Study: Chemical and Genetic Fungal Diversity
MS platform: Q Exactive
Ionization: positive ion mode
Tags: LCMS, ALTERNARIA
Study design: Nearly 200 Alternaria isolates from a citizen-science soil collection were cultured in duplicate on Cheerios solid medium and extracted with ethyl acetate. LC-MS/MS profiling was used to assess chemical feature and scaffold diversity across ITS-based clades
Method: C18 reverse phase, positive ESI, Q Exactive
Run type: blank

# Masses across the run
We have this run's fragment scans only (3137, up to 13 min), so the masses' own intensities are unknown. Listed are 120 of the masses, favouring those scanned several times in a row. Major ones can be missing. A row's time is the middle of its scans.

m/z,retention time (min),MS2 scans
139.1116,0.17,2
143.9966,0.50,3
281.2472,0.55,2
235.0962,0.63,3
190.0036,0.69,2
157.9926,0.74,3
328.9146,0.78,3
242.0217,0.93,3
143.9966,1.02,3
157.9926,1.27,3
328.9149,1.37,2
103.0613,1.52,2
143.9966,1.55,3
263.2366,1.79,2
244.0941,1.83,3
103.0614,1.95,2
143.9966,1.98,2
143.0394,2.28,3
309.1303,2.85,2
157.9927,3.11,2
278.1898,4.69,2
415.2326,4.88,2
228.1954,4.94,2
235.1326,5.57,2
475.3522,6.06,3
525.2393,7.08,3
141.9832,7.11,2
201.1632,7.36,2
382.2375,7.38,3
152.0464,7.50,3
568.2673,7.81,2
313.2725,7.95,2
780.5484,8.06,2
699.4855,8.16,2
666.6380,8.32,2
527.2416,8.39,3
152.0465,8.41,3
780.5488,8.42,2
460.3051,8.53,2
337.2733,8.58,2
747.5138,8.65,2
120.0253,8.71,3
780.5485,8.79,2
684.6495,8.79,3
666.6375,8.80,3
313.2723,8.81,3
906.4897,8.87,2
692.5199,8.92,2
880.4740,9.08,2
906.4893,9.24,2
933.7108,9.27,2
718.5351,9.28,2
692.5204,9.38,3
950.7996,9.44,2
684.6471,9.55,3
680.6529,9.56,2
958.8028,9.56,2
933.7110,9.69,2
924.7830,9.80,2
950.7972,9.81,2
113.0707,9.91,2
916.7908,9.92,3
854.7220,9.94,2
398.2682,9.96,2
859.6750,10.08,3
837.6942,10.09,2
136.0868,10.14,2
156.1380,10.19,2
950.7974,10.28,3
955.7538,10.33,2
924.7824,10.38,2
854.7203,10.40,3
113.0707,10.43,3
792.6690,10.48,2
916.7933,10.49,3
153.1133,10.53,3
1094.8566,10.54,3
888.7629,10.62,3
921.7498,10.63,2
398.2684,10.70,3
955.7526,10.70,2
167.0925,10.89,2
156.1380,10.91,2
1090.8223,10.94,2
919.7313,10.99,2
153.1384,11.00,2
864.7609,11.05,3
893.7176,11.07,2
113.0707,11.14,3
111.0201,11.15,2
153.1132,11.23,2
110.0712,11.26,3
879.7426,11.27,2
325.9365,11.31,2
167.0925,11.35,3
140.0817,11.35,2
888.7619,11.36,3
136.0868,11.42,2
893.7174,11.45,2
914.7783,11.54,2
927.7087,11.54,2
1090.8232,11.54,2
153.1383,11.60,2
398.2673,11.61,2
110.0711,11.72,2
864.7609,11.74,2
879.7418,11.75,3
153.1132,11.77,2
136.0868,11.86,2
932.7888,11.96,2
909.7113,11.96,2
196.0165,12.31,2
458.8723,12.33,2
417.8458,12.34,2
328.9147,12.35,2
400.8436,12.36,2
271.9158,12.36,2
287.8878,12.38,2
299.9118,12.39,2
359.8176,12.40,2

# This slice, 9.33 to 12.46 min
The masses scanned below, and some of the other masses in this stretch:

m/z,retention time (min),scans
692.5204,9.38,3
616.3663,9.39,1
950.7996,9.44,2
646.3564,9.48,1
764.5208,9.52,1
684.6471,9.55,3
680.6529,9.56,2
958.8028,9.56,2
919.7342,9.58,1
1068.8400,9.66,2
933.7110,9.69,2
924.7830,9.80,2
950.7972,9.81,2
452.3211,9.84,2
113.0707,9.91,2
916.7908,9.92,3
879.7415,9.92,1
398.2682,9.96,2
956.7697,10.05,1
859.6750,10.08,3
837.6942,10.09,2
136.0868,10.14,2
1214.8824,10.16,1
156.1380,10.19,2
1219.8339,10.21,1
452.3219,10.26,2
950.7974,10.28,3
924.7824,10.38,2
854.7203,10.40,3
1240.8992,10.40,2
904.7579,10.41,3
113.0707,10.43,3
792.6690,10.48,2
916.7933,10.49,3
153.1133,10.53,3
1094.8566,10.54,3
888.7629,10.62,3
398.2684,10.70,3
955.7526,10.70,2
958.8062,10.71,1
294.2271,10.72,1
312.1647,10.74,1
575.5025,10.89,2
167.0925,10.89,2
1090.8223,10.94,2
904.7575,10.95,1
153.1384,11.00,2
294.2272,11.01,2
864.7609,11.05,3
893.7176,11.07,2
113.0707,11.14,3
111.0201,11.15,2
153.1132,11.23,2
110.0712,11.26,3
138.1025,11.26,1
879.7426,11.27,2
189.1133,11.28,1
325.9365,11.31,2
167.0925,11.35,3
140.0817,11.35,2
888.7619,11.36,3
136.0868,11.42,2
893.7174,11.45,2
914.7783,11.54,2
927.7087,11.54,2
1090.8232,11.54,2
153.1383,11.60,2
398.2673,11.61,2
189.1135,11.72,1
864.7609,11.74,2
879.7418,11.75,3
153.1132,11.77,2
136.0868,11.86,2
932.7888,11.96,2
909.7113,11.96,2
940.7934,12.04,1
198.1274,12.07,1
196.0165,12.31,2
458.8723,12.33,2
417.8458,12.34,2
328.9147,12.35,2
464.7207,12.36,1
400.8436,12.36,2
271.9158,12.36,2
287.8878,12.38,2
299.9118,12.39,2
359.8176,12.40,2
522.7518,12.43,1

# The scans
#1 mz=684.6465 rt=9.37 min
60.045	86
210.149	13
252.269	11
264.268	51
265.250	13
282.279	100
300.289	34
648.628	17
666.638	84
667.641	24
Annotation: Ion formula C42H86NO5+; adduct and structure open.
Assigned peaks:
- 60.045 = C2H6NO+
- 210.149 = C12H20NO2+
- 252.269 = C17H34N+
- 264.268 = C18H34N+
- 282.279 = C18H36NO+
- 300.289 = C18H38NO2+
- 648.628 = C42H82NO3+ (2 H2O lost)
- 666.638 = C42H84NO4+ (H2O lost)

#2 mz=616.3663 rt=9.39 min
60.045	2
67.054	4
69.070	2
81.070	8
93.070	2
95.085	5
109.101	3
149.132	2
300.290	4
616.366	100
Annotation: Ion C30H51N5NaO7+, likely [M+Na]+ of C30H51N5O7; structure open. Another ion of the same compound would help confirm this.
Assigned peaks:
- 60.045 = C2H6NO+
- 67.054 = C5H7+
- 69.070 = C5H9+
- 81.070 = C6H9+
- 93.070 = C7H9+
- 95.085 = C7H11+
- 109.101 = C8H13+
- 149.132 = C11H17+
- 300.290 = C18H38NO2+
- 616.366 = C30H51N5NaO7+ precursor

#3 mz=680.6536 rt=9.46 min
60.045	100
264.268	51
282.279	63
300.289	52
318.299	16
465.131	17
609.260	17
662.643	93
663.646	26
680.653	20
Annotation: Ion C43H86NO4+, likely [M+H]+ of C43H85NO4; structure open.
Assigned peaks:
- 60.045 = C2H6NO+
- 264.268 = C18H34N+
- 282.279 = C18H36NO+
- 300.289 = C18H38NO2+
- 318.299 = C18H40NO3+
- 662.643 = C43H84NO3+ (H2O lost)
- 680.653 = C43H86NO4+ precursor

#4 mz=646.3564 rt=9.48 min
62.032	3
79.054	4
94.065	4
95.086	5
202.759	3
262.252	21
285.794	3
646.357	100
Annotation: Ion formula probably C31H53KN5O7+. Another ion of the same compound would help confirm this.
Assigned peaks:
- 79.054 = C6H7+
- 94.065 = C6H8N+
- 95.086 = C7H11+
- 262.252 = C18H32N+
- 646.357 = C31H53KN5O7+ precursor

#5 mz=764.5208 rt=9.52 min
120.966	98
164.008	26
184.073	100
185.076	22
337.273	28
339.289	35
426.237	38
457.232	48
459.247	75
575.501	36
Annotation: Ion formula probably C41H76NNaO8P+. Another ion of the same compound would help confirm this.
Assigned peaks:
- 164.008 = C2H8NNaO4P+
- 337.273 = C21H37O3+
- 339.289 = C21H39O3+
- 426.237 = C20H38NNaO5P+
- 457.232 = C21H39NaO7P+
- 459.247 = C21H41NaO7P+

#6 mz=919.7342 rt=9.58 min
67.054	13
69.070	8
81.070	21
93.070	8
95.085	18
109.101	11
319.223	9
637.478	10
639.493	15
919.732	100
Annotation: Ion C57H100NaO7+, likely [M+Na]+ of C57H100O7; structure open.
Assigned peaks:
- 67.054 = C5H7+
- 69.070 = C5H9+
- 81.070 = C6H9+
- 93.070 = C7H9+
- 95.085 = C7H11+
- 109.101 = C8H13+
- 319.223 = C18H32NaO3+
- 637.478 = C39H66NaO5+
- 639.493 = C39H68NaO5+
- 919.732 = C57H100NaO7+ precursor

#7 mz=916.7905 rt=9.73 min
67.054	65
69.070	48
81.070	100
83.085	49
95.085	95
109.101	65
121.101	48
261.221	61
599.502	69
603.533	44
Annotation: Ion formula probably C57H106NO7+.
Assigned peaks:
- 67.054 = C5H7+
- 69.070 = C5H9+
- 81.070 = C6H9+
- 83.085 = C6H11+
- 95.085 = C7H11+
- 109.101 = C8H13+
- 121.101 = C9H13+
- 261.221 = C18H29O+
- 599.502 = C39H67O4+
- 603.533 = C39H71O4+

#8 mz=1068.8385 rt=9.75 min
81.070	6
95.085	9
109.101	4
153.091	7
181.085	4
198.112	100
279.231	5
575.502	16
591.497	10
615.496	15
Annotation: Fragments with one fitting formula: 95.085 C7H11+, 81.070 C6H9+. No formula scored well. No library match.

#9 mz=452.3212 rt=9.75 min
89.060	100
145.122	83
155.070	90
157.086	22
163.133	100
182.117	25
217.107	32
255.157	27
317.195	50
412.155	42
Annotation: Ion formula C22H46NO8+; adduct and structure open.
Assigned peaks:
- 89.060 = C4H9O2+
- 145.122 = C8H17O2+
- 155.070 = C8H11O3+
- 157.086 = C8H13O3+
- 163.133 = C8H19O3+
- 182.117 = C10H16NO2+
- 217.107 = C10H17O5+

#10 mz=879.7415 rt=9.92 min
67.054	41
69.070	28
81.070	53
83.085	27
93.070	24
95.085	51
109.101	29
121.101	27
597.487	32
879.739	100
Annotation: Ion C55H100NaO6+, likely [M+Na]+ of C55H100O6; structure open. Likely class: Glycerolipids.
Assigned peaks:
- 67.054 = C5H7+
- 69.070 = C5H9+
- 81.070 = C6H9+
- 83.085 = C6H11+
- 93.070 = C7H9+
- 95.085 = C7H11+
- 109.101 = C8H13+
- 121.101 = C9H13+
- 879.739 = C55H100NaO6+ precursor

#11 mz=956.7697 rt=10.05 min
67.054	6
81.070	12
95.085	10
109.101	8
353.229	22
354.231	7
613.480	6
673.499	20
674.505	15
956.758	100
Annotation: Fragments with one fitting formula: 109.101 C8H13+, 95.085 C7H11+, 81.070 C6H9+, 67.054 C5H7+. No formula scored well. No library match.

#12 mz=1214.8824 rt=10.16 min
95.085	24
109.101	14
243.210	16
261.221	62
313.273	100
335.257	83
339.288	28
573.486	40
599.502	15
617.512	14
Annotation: Fragments with one fitting formula: 109.101 C8H13+, 95.085 C7H11+. No formula scored well. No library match.

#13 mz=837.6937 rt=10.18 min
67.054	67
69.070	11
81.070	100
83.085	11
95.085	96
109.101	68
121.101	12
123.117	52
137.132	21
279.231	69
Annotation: Ion formula probably C54H93O6+. Another ion of the same compound would help confirm this.
Assigned peaks:
- 67.054 = C5H7+
- 69.070 = C5H9+
- 81.070 = C6H9+
- 83.085 = C6H11+
- 95.085 = C7H11+
- 109.101 = C8H13+
- 121.101 = C9H13+
- 123.117 = C9H15+
- 137.132 = C10H17+
- 279.231 = C18H31O2+

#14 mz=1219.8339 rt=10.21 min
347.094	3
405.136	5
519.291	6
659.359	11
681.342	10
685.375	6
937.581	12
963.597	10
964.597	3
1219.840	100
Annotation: No formula scored well. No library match.

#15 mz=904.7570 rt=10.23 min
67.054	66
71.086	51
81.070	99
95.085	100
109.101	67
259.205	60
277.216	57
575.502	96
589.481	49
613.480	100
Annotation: Ion formula C55H102NO8+; adduct and structure open.
Assigned peaks:
- 67.054 = C5H7+
- 71.086 = C5H11+
- 81.070 = C6H9+
- 95.085 = C7H11+
- 109.101 = C8H13+
- 259.205 = C18H27O+
- 277.216 = C18H29O2+
- 575.502 = C37H67O4+
- 589.481 = C37H65O5+

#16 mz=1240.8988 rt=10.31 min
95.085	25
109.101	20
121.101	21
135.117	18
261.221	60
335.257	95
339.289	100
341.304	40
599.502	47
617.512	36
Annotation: Fragments with one fitting formula: 135.117 C10H15+, 121.101 C9H13+, 109.101 C8H13+, 95.085 C7H11+. No formula scored well. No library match.

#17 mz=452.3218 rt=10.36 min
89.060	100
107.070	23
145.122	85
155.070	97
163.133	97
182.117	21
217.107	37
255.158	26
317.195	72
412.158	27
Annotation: Ion formula C22H46NO8+; adduct and structure open.
Assigned peaks:
- 89.060 = C4H9O2+
- 107.070 = C4H11O3+
- 145.122 = C8H17O2+
- 155.070 = C8H11O3+
- 163.133 = C8H19O3+
- 182.117 = C10H16NO2+
- 217.107 = C10H17O5+

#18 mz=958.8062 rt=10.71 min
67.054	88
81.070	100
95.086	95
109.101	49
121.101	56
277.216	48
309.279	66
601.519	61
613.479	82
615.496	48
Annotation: Fragments with one fitting formula: 121.101 C9H13+, 109.101 C8H13+, 95.086 C7H11+, 81.070 C6H9+, 67.054 C5H7+. No formula scored well. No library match.

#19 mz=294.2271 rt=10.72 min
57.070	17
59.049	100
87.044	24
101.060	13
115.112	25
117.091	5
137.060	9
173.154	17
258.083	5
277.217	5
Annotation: Ion C14H32NO5+, likely [M+NH4]+ of C14H28O5; structure open.
Assigned peaks:
- 57.070 = C4H9+
- 59.049 = C3H7O+
- 87.044 = C4H7O2+
- 101.060 = C5H9O2+
- 115.112 = C7H15O+
- 117.091 = C6H13O2+
- 137.060 = C8H9O2+
- 173.154 = C10H21O2+

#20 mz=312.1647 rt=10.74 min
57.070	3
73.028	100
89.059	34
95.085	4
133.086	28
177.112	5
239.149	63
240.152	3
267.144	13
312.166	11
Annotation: Ion C12H26NO8+, likely [M+NH4]+ of C12H22O8; structure open.
Assigned peaks:
- 73.028 = C3H5O2+
- 89.059 = C4H9O2+
- 133.086 = C6H13O3+
- 177.112 = C8H17O4+
- 239.149 = C10H23O6+ (C2H3NO2 lost)
- 267.144 = C11H23O7+ (CH3NO lost)
- 312.166 = C12H26NO8+ precursor
Candidates for C12H22O8 [M+NH4]+, with the chance of each:
- O=COCCOCCOCCOCCOCCOC=O (in silico) 18%
- none of these 82%

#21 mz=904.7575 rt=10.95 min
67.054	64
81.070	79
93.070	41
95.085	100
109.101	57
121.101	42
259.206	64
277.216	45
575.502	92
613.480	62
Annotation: Ion formula C55H102NO8+; adduct and structure open.
Assigned peaks:
- 67.054 = C5H7+
- 81.070 = C6H9+
- 93.070 = C7H9+
- 95.085 = C7H11+
- 109.101 = C8H13+
- 121.101 = C9H13+
- 259.206 = C18H27O+
- 277.216 = C18H29O2+
- 575.502 = C37H67O4+

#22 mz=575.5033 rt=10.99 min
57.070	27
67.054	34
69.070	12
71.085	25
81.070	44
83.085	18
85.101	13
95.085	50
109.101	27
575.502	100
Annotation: Ion formula C37H67O4+; adduct and structure open.
Assigned peaks:
- 57.070 = C4H9+
- 67.054 = C5H7+
- 69.070 = C5H9+
- 71.085 = C5H11+
- 81.070 = C6H9+
- 83.085 = C6H11+
- 85.101 = C6H13+
- 95.085 = C7H11+
- 109.101 = C8H13+
- 575.502 = C37H67O4+ precursor

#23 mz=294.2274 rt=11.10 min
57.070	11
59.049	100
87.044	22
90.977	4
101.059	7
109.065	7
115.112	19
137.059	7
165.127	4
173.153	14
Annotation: Ion C14H32NO5+, likely [M+NH4]+ of C14H28O5; structure open.
Assigned peaks:
- 57.070 = C4H9+
- 59.049 = C3H7O+
- 87.044 = C4H7O2+
- 101.059 = C5H9O2+
- 109.065 = C7H9O+
- 115.112 = C7H15O+
- 137.059 = C8H9O2+
- 173.153 = C10H21O2+

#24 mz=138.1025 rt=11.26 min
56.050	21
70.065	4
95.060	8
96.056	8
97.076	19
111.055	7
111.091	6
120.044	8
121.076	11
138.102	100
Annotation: Ion formula C7H12N3+; adduct and structure open.
Assigned peaks:
- 56.050 = C3H6N+ (C4H6N2 lost)
- 70.065 = C4H8N+ (C3H4N2 lost)
- 95.060 = C5H7N2+ (C2H5N lost)
- 96.056 = C4H6N3+ (C3H6 lost)
- 97.076 = C5H9N2+ (C2H3N lost)
- 111.091 = C6H11N2+ (HCN lost)
- 121.076 = C7H9N2+ (NH3 lost)
- 138.102 = C7H12N3+ precursor

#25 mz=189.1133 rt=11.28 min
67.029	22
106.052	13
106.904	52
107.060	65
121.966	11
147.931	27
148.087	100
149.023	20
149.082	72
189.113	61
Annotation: Ion formula C10H13N4+; adduct and structure open.
Assigned peaks:
- 67.029 = C3H3N2+
- 106.052 = C6H6N2+•
- 107.060 = C6H7N2+ (C4H6N2 lost)
- 148.087 = C8H10N3+ (C2H3N lost)
- 149.082 = C7H9N4+ (C3H4 lost)
- 189.113 = C10H13N4+ precursor

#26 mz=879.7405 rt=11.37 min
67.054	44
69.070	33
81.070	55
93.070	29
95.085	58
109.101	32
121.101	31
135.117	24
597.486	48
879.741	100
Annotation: Ion C57H99O6+, likely [M+H]+ of C57H98O6; structure open.
Assigned peaks:
- 67.054 = C5H7+
- 69.070 = C5H9+
- 81.070 = C6H9+
- 93.070 = C7H9+
- 95.085 = C7H11+
- 109.101 = C8H13+
- 121.101 = C9H13+
- 135.117 = C10H15+
- 597.486 = C39H65O4+
- 879.741 = C57H99O6+ precursor

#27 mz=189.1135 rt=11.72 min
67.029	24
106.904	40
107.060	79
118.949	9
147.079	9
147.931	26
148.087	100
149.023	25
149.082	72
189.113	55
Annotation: Ion formula C10H13N4+; adduct and structure open.
Assigned peaks:
- 67.029 = C3H3N2+
- 107.060 = C6H7N2+ (C4H6N2 lost)
- 148.087 = C8H10N3+ (C2H3N lost)
- 149.082 = C7H9N4+ (C3H4 lost)
- 189.113 = C10H13N4+ precursor

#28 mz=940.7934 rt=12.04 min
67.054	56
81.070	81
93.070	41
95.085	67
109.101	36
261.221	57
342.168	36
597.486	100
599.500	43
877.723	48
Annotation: Fragments with one fitting formula: 109.101 C8H13+, 95.085 C7H11+, 93.070 C7H9+, 81.070 C6H9+, 67.054 C5H7+. No formula scored well. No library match.

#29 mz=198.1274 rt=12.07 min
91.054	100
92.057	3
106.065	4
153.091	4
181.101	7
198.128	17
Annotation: Ion formula C14H16N+; adduct and structure open. Likely class: Benzene and substituted derivatives.
Assigned peaks:
- 91.054 = C7H7+
- 106.065 = C7H8N+ (C7H8 lost)
- 181.101 = C14H13+ (NH3 lost)
- 198.128 = C14H16N+ precursor

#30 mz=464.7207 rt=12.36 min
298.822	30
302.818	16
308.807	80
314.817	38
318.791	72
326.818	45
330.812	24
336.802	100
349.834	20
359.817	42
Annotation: Reads as inorganic or metal-containing ion.

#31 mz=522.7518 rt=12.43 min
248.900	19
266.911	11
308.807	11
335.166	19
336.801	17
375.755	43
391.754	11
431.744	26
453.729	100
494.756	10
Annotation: Reads as inorganic or metal-containing ion.

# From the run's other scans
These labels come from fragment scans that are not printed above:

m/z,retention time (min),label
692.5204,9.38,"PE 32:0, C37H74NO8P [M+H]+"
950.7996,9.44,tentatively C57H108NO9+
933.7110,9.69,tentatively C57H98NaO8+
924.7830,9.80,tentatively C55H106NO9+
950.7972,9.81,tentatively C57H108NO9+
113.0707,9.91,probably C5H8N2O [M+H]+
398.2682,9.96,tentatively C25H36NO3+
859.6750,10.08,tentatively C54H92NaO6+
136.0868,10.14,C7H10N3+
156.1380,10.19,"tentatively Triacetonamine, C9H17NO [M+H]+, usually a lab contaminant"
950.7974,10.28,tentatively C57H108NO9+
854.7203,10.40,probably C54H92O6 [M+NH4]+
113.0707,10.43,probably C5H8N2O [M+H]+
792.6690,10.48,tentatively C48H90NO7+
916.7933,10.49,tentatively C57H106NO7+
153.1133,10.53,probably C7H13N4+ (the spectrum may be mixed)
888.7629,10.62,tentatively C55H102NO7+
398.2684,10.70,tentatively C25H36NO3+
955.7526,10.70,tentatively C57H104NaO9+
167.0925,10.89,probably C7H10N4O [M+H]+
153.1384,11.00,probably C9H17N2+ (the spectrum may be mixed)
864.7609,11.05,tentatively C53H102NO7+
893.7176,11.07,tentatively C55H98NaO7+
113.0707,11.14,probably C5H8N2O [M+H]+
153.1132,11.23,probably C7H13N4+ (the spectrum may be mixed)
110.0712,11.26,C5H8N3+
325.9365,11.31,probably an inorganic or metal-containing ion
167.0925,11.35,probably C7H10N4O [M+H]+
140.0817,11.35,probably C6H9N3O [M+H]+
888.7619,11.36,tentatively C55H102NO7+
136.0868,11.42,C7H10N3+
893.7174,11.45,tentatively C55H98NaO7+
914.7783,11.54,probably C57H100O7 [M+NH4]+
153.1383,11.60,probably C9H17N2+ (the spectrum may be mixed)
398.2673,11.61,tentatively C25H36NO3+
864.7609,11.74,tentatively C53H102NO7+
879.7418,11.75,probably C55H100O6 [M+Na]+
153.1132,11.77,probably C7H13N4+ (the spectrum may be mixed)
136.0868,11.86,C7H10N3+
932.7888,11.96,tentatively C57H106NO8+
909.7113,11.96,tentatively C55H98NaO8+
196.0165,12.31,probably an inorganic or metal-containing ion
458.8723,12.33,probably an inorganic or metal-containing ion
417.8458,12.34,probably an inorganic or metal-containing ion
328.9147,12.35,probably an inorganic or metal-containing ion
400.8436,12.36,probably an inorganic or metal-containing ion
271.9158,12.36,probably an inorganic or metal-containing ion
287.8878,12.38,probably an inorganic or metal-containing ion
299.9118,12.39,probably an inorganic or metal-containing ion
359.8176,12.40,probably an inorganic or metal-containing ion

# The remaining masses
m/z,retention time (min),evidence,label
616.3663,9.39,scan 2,probably C30H51N5O7 [M+Na]+
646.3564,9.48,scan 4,tentatively C31H53KN5O7+
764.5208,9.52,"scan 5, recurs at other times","tentatively C41H76NNaO8P+ (perhaps background, or a peak's tail)"
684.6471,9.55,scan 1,C42H86NO5+
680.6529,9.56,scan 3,probably C43H85NO4 [M+H]+
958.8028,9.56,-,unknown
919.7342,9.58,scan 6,probably C57H100O7 [M+Na]+
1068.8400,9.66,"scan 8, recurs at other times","unknown (perhaps background, or a peak's tail)"
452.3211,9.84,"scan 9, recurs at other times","C22H46NO8+ (perhaps background, or a peak's tail)"
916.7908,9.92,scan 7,tentatively C57H106NO7+
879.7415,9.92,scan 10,probably C55H100O6 [M+Na]+
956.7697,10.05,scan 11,unknown
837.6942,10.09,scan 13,tentatively C54H93O6+
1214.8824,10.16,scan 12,unknown
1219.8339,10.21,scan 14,unknown
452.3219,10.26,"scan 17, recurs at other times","C22H46NO8+ (perhaps background, or a peak's tail)"
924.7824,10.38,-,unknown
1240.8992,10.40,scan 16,unknown
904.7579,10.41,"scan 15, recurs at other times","C55H102NO8+ (perhaps background, or a peak's tail)"
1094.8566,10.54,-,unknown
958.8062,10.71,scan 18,unknown
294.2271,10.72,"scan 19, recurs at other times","probably C14H28O5 [M+NH4]+ (perhaps background, or a peak's tail)"
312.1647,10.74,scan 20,probably C12H22O8 [M+NH4]+
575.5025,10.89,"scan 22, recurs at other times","C37H67O4+ (perhaps background, or a peak's tail)"
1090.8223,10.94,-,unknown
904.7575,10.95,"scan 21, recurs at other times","C55H102NO8+ (perhaps background, or a peak's tail)"
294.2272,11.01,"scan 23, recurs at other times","probably C14H28O5 [M+NH4]+ (perhaps background, or a peak's tail)"
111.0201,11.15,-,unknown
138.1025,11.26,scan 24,C7H12N3+
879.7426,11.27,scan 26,probably C57H98O6 [M+H]+
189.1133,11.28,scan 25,C10H13N4+
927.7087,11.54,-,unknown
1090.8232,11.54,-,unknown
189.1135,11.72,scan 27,C10H13N4+
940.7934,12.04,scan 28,unknown
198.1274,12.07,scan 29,C14H16N+
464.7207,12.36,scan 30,probably an inorganic or metal-containing ion
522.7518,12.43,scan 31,probably an inorganic or metal-containing ion